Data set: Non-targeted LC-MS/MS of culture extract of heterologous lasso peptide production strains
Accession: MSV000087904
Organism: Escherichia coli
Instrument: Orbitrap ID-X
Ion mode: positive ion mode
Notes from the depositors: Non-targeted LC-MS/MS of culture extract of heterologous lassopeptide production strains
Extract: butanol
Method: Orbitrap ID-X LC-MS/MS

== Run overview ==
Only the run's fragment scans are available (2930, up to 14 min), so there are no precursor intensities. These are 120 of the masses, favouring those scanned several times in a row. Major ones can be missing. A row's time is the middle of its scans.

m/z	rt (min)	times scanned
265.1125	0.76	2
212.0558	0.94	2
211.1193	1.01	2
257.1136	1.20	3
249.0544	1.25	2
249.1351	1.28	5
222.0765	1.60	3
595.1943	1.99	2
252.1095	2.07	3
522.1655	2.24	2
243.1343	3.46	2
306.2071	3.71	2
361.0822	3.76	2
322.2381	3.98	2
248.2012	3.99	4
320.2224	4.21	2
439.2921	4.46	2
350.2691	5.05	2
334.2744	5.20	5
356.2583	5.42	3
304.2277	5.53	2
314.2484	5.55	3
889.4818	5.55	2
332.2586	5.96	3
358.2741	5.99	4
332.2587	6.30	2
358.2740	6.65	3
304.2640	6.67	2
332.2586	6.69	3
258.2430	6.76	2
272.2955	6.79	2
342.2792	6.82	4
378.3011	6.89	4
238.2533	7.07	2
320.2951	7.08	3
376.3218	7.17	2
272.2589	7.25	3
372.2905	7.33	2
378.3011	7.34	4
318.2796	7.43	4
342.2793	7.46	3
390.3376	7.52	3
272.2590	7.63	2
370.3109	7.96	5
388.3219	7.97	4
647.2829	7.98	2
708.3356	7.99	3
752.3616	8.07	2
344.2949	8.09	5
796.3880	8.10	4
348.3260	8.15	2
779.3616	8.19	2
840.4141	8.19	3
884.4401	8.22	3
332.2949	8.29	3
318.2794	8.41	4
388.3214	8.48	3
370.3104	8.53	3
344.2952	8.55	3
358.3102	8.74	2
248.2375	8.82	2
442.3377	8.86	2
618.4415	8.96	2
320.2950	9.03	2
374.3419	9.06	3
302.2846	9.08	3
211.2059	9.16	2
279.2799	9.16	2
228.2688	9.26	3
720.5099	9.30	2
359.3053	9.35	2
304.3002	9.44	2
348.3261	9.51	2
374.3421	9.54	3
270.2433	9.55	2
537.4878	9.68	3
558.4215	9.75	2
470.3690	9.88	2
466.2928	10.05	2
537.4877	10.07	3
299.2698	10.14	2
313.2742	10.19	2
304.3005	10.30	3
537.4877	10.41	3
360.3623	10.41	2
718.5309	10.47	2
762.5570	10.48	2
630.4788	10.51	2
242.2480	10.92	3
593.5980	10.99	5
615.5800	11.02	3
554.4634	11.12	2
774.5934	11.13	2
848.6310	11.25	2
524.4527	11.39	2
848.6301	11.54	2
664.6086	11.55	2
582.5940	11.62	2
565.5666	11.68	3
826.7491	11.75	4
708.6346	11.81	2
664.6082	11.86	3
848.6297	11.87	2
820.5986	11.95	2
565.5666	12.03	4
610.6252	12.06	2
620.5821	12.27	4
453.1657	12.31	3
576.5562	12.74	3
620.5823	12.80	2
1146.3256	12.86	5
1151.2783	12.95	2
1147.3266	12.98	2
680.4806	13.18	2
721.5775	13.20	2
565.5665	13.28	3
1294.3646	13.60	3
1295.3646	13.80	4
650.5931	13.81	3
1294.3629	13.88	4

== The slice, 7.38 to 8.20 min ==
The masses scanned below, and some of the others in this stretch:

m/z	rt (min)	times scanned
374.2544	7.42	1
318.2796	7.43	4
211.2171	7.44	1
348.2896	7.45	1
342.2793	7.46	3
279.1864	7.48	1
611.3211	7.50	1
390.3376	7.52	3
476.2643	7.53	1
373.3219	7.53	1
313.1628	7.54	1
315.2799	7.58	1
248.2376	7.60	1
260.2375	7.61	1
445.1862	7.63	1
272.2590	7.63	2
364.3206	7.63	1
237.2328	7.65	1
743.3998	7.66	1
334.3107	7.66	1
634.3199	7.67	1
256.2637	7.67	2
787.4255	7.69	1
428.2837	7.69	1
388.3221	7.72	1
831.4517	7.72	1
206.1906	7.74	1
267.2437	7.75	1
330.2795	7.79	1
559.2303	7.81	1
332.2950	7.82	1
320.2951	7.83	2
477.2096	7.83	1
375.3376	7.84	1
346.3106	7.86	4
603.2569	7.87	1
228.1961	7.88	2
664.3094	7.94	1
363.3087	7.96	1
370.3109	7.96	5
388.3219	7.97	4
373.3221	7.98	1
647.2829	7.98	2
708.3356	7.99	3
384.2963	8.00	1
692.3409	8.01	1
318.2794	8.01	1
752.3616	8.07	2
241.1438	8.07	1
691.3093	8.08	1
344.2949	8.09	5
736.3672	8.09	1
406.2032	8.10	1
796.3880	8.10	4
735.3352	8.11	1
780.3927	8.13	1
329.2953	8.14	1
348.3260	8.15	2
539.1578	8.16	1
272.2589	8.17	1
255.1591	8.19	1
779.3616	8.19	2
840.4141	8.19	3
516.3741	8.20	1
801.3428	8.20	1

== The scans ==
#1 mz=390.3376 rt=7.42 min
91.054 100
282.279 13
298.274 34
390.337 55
Composition C25H44NO2+; not identified further. Confidence 0.98.
Peak assignments: m/z 91.054 C7H7+; m/z 282.279 C18H36NO+; m/z 298.274 C18H36NO2+ (loss of C7H8); m/z 390.337 C25H44NO2+ (precursor)
Candidates for C25H44NO2 [M]+, with the chance of each: benzyl-bis(2-hydroxyethyl)-[(E)-tetradec-1-enyl]azanium, CCCCCCCCCCCCC=C[N+](CCO)(CCO)Cc1ccccc1, p=0.16; C[N+](C)(CCCCCCCCCCCCCCCC(=O)O)Cc1ccccc1 (in silico), p=0.14; something else, p=0.70

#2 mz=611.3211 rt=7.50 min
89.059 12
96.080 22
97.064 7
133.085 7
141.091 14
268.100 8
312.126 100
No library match. No confident formula. Fragments with one fitting formula: 141.091 C8H13O2+, 133.085 C6H13O3+, 97.064 C6H9O+, 96.080 C6H10N+, 89.059 C4H9O2+.

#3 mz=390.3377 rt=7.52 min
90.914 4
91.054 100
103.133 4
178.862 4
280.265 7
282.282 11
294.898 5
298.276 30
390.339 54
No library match. Formula candidates: C25H44NO2+ 0.16. Fragments with one fitting formula: 91.054 C7H7+.

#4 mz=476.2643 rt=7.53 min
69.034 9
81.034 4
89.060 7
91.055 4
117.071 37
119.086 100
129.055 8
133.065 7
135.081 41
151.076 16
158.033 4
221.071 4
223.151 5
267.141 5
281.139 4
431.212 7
Composition C26H38NO7+; not identified further. A better scan would help confirm this. Confidence 0.91.
Peak assignments: m/z 69.034 C4H5O+; m/z 117.071 C9H9+; m/z 119.086 C9H11+; m/z 129.055 C6H9O3+; m/z 133.065 C9H9O+; m/z 135.081 C9H11O+

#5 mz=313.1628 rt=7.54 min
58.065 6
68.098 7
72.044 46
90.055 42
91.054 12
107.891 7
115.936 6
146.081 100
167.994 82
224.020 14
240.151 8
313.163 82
Tentative composition C14H26NaO6+. Another ion of the same compound would help confirm this. Some main peaks are unassigned, so the spectrum may be mixed.

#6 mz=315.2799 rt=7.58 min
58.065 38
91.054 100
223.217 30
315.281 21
Likely formula C21H35N2 ([M]+, ion C21H35N2+). Confidence 0.87.
Peak assignments: m/z 58.065 C3H8N+; m/z 91.054 C7H7+; m/z 223.217 C14H27N2+ (loss of C7H8); m/z 315.281 C21H35N2+ (precursor)
Candidates for C21H35N2 [M]+, with the chance of each: C[N+](C)(CCCCCCCCCCCC#N)Cc1ccccc1 (in silico), p=0.23; something else, p=0.77

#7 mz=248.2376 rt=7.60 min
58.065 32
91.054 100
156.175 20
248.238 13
[M]+ of C17H30N, probably Benzyl-dimethyl-octylammonium, CCCCCCCC[N+](C)(C)Cc1ccccc1. Confidence 0.77. Likely class: Benzene and substituted derivatives.
Peak assignments: m/z 58.065 C3H8N+ dimethyliminium; m/z 91.054 C7H7+ benzyl/tropylium; m/z 156.175 C10H22N+ (loss of C7H8); m/z 248.238 C17H30N+ (precursor)
Candidates for C17H30N [M]+, with the chance of each: Benzyl-dimethyl-octylammonium, CCCCCCCC[N+](C)(C)Cc1ccccc1, p=0.77; something else, p=0.23

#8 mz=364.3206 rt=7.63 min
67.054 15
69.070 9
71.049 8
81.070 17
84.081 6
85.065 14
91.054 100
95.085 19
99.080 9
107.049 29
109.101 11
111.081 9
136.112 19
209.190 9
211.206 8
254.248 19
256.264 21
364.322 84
Tentative composition C23H42NO2+. Confidence 0.87.
Peak assignments: m/z 67.054 C5H7+; m/z 69.070 C5H9+; m/z 71.049 C4H7O+; m/z 81.070 C6H9+; m/z 84.081 C5H10N+; m/z 85.065 C5H9O+; m/z 91.054 C7H7+; m/z 95.085 C7H11+; m/z 99.080 C6H11O+; m/z 107.049 C7H7O+; m/z 109.101 C8H13+; m/z 111.081 C7H11O+; m/z 136.112 C9H14N+; m/z 209.190 C14H25O+; m/z 211.206 C14H27O+; m/z 254.248 C16H32NO+; m/z 256.264 C16H34NO+; m/z 364.322 C23H42NO2+ (precursor)

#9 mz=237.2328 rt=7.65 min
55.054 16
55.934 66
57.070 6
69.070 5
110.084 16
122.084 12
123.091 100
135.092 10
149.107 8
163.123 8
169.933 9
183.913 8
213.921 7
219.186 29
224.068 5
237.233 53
Tentative composition C15H29N2+. Another ion of the same compound would help confirm this. Confidence 0.81.
Peak assignments: m/z 55.054 C4H7+; m/z 57.070 C4H9+; m/z 69.070 C5H9+; m/z 123.091 C7H11N2+; m/z 237.233 C15H29N2+ (precursor)

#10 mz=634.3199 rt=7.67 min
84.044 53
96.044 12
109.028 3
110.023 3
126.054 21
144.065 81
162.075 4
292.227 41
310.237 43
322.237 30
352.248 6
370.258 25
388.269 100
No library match. Formula candidates: C31H49NNaO11+ 0.20. Fragments with one fitting formula: 144.065 C6H10NO3+, 126.054 C6H8NO2+, 96.044 C5H6NO+, 84.044 C4H6NO+.

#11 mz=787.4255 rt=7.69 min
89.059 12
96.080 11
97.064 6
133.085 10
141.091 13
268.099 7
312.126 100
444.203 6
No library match. No confident formula. Fragments with one fitting formula: 141.091 C8H13O2+, 97.064 C6H9O+, 96.080 C6H10N+, 89.059 C4H9O2+.

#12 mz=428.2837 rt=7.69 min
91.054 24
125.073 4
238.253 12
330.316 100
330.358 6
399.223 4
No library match. Formula candidates: C23H42NO4S+ 0.55. Top candidate: [M+H]+ of C23H41NO4S. If C23H42NO4S+: assigned ions: 330.316 C23H40N+, 238.253 C16H32N+, 91.054 C7H7+.

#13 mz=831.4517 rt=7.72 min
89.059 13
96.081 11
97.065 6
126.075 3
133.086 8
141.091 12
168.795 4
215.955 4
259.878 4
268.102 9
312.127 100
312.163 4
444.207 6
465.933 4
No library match. No confident formula. Fragments with one fitting formula: 141.091 C8H13O2+, 133.086 C6H13O3+, 97.065 C6H9O+, 96.081 C6H10N+, 89.059 C4H9O2+.

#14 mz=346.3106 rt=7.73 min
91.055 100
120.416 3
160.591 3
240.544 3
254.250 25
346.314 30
Likely formula C23H40NO ([M]+, ion C23H40NO+). Confidence 0.89. Likely class: Benzene and substituted derivatives.
Peak assignments: m/z 91.055 C7H7+
Candidates for C23H40NO [M]+, with the chance of each: CC(=O)CCCCCCCCCCCC[N+](C)(C)Cc1ccccc1, p=0.06; CCCCCCCCCCCC(=O)CC[N+](C)(C)Cc1ccccc1 (in silico), p=0.04; CCCCCCCCC(=O)CCCCC[N+](C)(C)Cc1ccccc1 (in silico), p=0.03; something else, p=0.87

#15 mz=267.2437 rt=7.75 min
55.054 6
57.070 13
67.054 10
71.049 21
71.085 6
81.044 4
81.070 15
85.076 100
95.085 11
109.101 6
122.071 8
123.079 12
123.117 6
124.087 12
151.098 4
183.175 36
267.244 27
Tentative composition C16H31N2O+. Confidence 0.75.
Peak assignments: m/z 55.054 C4H7+; m/z 57.070 C4H9+; m/z 67.054 C5H7+; m/z 71.049 C4H7O+; m/z 71.085 C5H11+; m/z 81.070 C6H9+; m/z 85.076 C4H9N2+; m/z 95.085 C7H11+; m/z 109.101 C8H13+; m/z 123.117 C9H15+; m/z 183.175 C12H23O+ (loss of C4H8N2); m/z 267.244 C16H31N2O+ (precursor)
Candidates for C16H30N2O [M+H]+, with the chance of each: N-(3-cyanopropyl)dodecanamide, CCCCCCCCCCCC(=O)NCCCC#N, p=0.12; CCCCCCCCCCCC(=O)NC(=N)C1CC1 (in silico), p=0.04; something else, p=0.84

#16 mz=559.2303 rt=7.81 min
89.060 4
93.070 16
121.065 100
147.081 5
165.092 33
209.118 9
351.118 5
Likely formula C26H39O11P ([M+H]+, ion C26H40O11P+). Confidence 0.81.
Peak assignments: m/z 89.060 C4H9O2+; m/z 93.070 C7H9+; m/z 121.065 C8H9O+
Candidates for C26H39O11P [M+H]+, with the chance of each: O=P(O)(OCCOCCOCCOCCOc1ccccc1)OCCOCCOCCOc1ccccc1 (in silico), p=0.16; something else, p=0.84

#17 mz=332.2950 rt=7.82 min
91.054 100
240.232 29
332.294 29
Likely formula C22H37NO ([M+H]+, ion C22H38NO+). Confidence 0.76.
Peak assignments: m/z 91.054 C7H7+; m/z 240.232 C15H30NO+ (loss of C7H8); m/z 332.294 C22H38NO+ (precursor)

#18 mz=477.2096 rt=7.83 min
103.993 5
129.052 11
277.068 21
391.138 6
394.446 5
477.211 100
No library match. Formula candidates: C23H34NaO9+ 0.15.

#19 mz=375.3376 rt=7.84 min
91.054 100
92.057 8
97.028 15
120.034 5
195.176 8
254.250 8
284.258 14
Tentative composition C24H43N2O+. Confidence 0.80.
Peak assignments: m/z 91.054 C7H7+

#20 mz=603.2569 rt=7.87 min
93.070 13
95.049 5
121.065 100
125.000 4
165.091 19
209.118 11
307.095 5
Tentative composition C28H44O12P+. Confidence 0.81. Likely class: Phenol ethers.
Peak assignments: m/z 93.070 C7H9+; m/z 95.049 C6H7O+; m/z 121.065 C8H9O+; m/z 165.091 C10H13O2+; m/z 209.118 C12H17O3+; m/z 307.095 C19H15O4+

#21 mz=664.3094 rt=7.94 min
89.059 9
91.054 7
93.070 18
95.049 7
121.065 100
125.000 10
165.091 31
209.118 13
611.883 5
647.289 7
Likely formula C30H47O13P ([M+NH4]+, ion C30H51NO13P+). Confidence 0.87.
Peak assignments: m/z 89.059 C4H9O2+; m/z 91.054 C7H7+; m/z 93.070 C7H9+; m/z 95.049 C6H7O+; m/z 121.065 C8H9O+; m/z 125.000 C2H6O4P+; m/z 165.091 C10H13O2+; m/z 209.118 C12H17O3+
Candidates for C30H47O13P [M+NH4]+, with the chance of each: O=P(O)(OCCOCCOCCOCCOCCOc1ccccc1)OCCOCCOCCOCCOc1ccccc1 (in silico), p=0.16; something else, p=0.84

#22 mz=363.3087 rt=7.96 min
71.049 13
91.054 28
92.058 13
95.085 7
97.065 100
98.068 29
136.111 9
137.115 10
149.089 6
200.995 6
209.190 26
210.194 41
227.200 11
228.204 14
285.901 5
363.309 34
Tentative composition C23H40NO2+. What was isolated is the M+1 isotope of that ion. Confidence 0.68.

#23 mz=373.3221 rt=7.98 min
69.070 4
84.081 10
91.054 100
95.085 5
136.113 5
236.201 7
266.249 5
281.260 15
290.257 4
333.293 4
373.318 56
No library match. Formula candidates: C24H41N2O+ 0.88. Top candidate: [M+H]+ of C24H40N2O. If C24H41N2O+: assigned product ions: 236.201 C15H26NO+, 136.113 C9H14N+, 95.085 C7H11+, 91.054 C7H7+, 84.081 C5H10N+.

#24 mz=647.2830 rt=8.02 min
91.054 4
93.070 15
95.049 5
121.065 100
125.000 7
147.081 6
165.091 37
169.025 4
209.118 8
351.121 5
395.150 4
Elutes with scan 21, and together they fit one molecule, C30H47O13P, as [M+NH4]+ there and [M+H]+ here. The ion is then C30H48O13P+.
Peak assignments: m/z 93.070 C7H9+; m/z 95.049 C6H7O+; m/z 121.065 C8H9O+; m/z 125.000 C2H6O4P+; m/z 147.081 C10H11O+; m/z 165.091 C10H13O2+; m/z 209.118 C12H17O3+; m/z 351.121 C21H19O5+
Candidates for C30H47O13P [M+H]+, with the chance of each: O=P(O)(OCCOCCOCCOCCOCCOc1ccccc1)OCCOCCOCCOCCOc1ccccc1 (in silico), p=0.14; something else, p=0.86

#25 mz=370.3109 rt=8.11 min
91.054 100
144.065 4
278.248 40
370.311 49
Tentative composition C25H40NO+. Confidence 0.69.
Peak assignments: m/z 91.054 C7H7+; m/z 278.248 C18H32NO+ (loss of C7H8); m/z 370.311 C25H40NO+ (precursor)
Candidates for C25H40NO [M]+, with the chance of each: C[N+](C)(CCCCCCCCCCCCc1ccco1)Cc1ccccc1 (in silico), p=0.10; something else, p=0.90

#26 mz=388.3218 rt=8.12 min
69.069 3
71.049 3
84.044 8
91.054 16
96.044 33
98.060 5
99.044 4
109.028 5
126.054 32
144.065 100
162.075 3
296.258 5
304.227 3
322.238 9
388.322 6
Composition C25H42NO2+; not identified further. A better scan would help confirm this. Some main peaks are unassigned, so the spectrum may be mixed.

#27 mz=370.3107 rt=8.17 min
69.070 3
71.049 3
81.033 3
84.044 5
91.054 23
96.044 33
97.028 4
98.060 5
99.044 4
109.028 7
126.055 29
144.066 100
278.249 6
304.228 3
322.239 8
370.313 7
Tentative composition C25H40NO+. Another ion of the same compound would help confirm this. Some main peaks are unassigned, so the spectrum may be mixed.

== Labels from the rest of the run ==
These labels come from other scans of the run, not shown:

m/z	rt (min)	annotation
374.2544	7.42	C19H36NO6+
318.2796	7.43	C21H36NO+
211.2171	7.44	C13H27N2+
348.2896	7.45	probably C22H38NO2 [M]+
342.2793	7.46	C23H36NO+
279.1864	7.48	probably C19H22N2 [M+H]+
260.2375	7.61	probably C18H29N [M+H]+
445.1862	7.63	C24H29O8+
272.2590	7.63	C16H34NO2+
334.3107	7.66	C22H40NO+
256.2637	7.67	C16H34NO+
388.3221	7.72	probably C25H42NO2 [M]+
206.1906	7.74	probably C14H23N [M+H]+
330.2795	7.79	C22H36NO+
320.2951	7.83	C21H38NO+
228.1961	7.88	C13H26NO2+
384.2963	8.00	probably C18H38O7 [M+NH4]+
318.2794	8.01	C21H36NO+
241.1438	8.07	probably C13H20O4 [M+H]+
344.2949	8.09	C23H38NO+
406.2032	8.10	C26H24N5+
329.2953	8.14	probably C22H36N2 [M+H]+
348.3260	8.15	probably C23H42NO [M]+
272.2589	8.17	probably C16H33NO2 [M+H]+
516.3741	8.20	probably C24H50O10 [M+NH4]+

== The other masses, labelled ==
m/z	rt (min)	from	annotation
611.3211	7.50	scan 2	unknown
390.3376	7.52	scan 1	C25H44NO2+
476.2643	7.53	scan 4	probably C26H38NO7+
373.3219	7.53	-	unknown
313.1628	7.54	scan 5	tentatively C14H26NaO6+ (the spectrum may be mixed)
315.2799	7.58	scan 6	probably C21H35N2 [M]+
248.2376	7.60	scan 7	likely Benzyl-dimethyl-octylammonium, C17H30N [M]+, usually a lab contaminant
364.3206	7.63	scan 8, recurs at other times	tentatively C23H42NO2+ (perhaps background, or a peak's tail)
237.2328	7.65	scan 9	tentatively C15H29N2+
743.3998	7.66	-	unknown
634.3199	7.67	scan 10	unknown
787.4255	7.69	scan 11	unknown
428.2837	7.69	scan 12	unknown
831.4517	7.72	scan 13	unknown
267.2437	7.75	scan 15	tentatively C16H31N2O+
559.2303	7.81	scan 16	probably C26H39O11P [M+H]+, in a PEG-type series, so probably a contaminant
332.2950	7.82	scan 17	probably C22H37NO [M+H]+
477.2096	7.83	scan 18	unknown
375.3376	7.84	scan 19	tentatively C24H43N2O+
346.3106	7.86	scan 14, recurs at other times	probably C23H40NO [M]+ (perhaps background, or a peak's tail)
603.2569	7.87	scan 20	tentatively C28H44O12P+, in a PEG-type series, so probably a contaminant
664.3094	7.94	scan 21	probably C30H47O13P [M+NH4]+, in a PEG-type series, so probably a contaminant
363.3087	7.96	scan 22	perhaps an isotope peak of C23H40NO2+
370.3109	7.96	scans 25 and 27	tentatively C25H40NO+
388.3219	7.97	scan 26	probably C25H42NO2+ (the spectrum may be mixed)
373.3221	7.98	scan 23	unknown
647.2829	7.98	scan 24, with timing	probably [M+H]+ of the molecule that gives 664.3094 (C30H47O13P), in a PEG-type series, so probably a contaminant
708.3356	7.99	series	probably an ethoxylated polymer, one of a series with steps of C2H4O
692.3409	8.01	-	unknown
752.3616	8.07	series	probably an ethoxylated polymer, one of a series with steps of C2H4O
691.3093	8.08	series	probably an ethoxylated polymer, one of a series with steps of C2H4O
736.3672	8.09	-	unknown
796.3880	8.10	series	probably an ethoxylated polymer, one of a series with steps of C2H4O
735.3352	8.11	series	probably an ethoxylated polymer, one of a series with steps of C2H4O
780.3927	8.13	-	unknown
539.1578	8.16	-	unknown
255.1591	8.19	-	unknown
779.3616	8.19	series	probably an ethoxylated polymer, one of a series with steps of C2H4O
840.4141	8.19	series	probably an ethoxylated polymer, one of a series with steps of C2H4O
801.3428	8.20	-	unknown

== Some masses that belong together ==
- At 7.94 min, 2 masses probably come from one molecule, C30H47O13P, in a PEG-type series, so probably a contaminant: 664.3094 [M+NH4]+ and 647.2829 [M+H]+.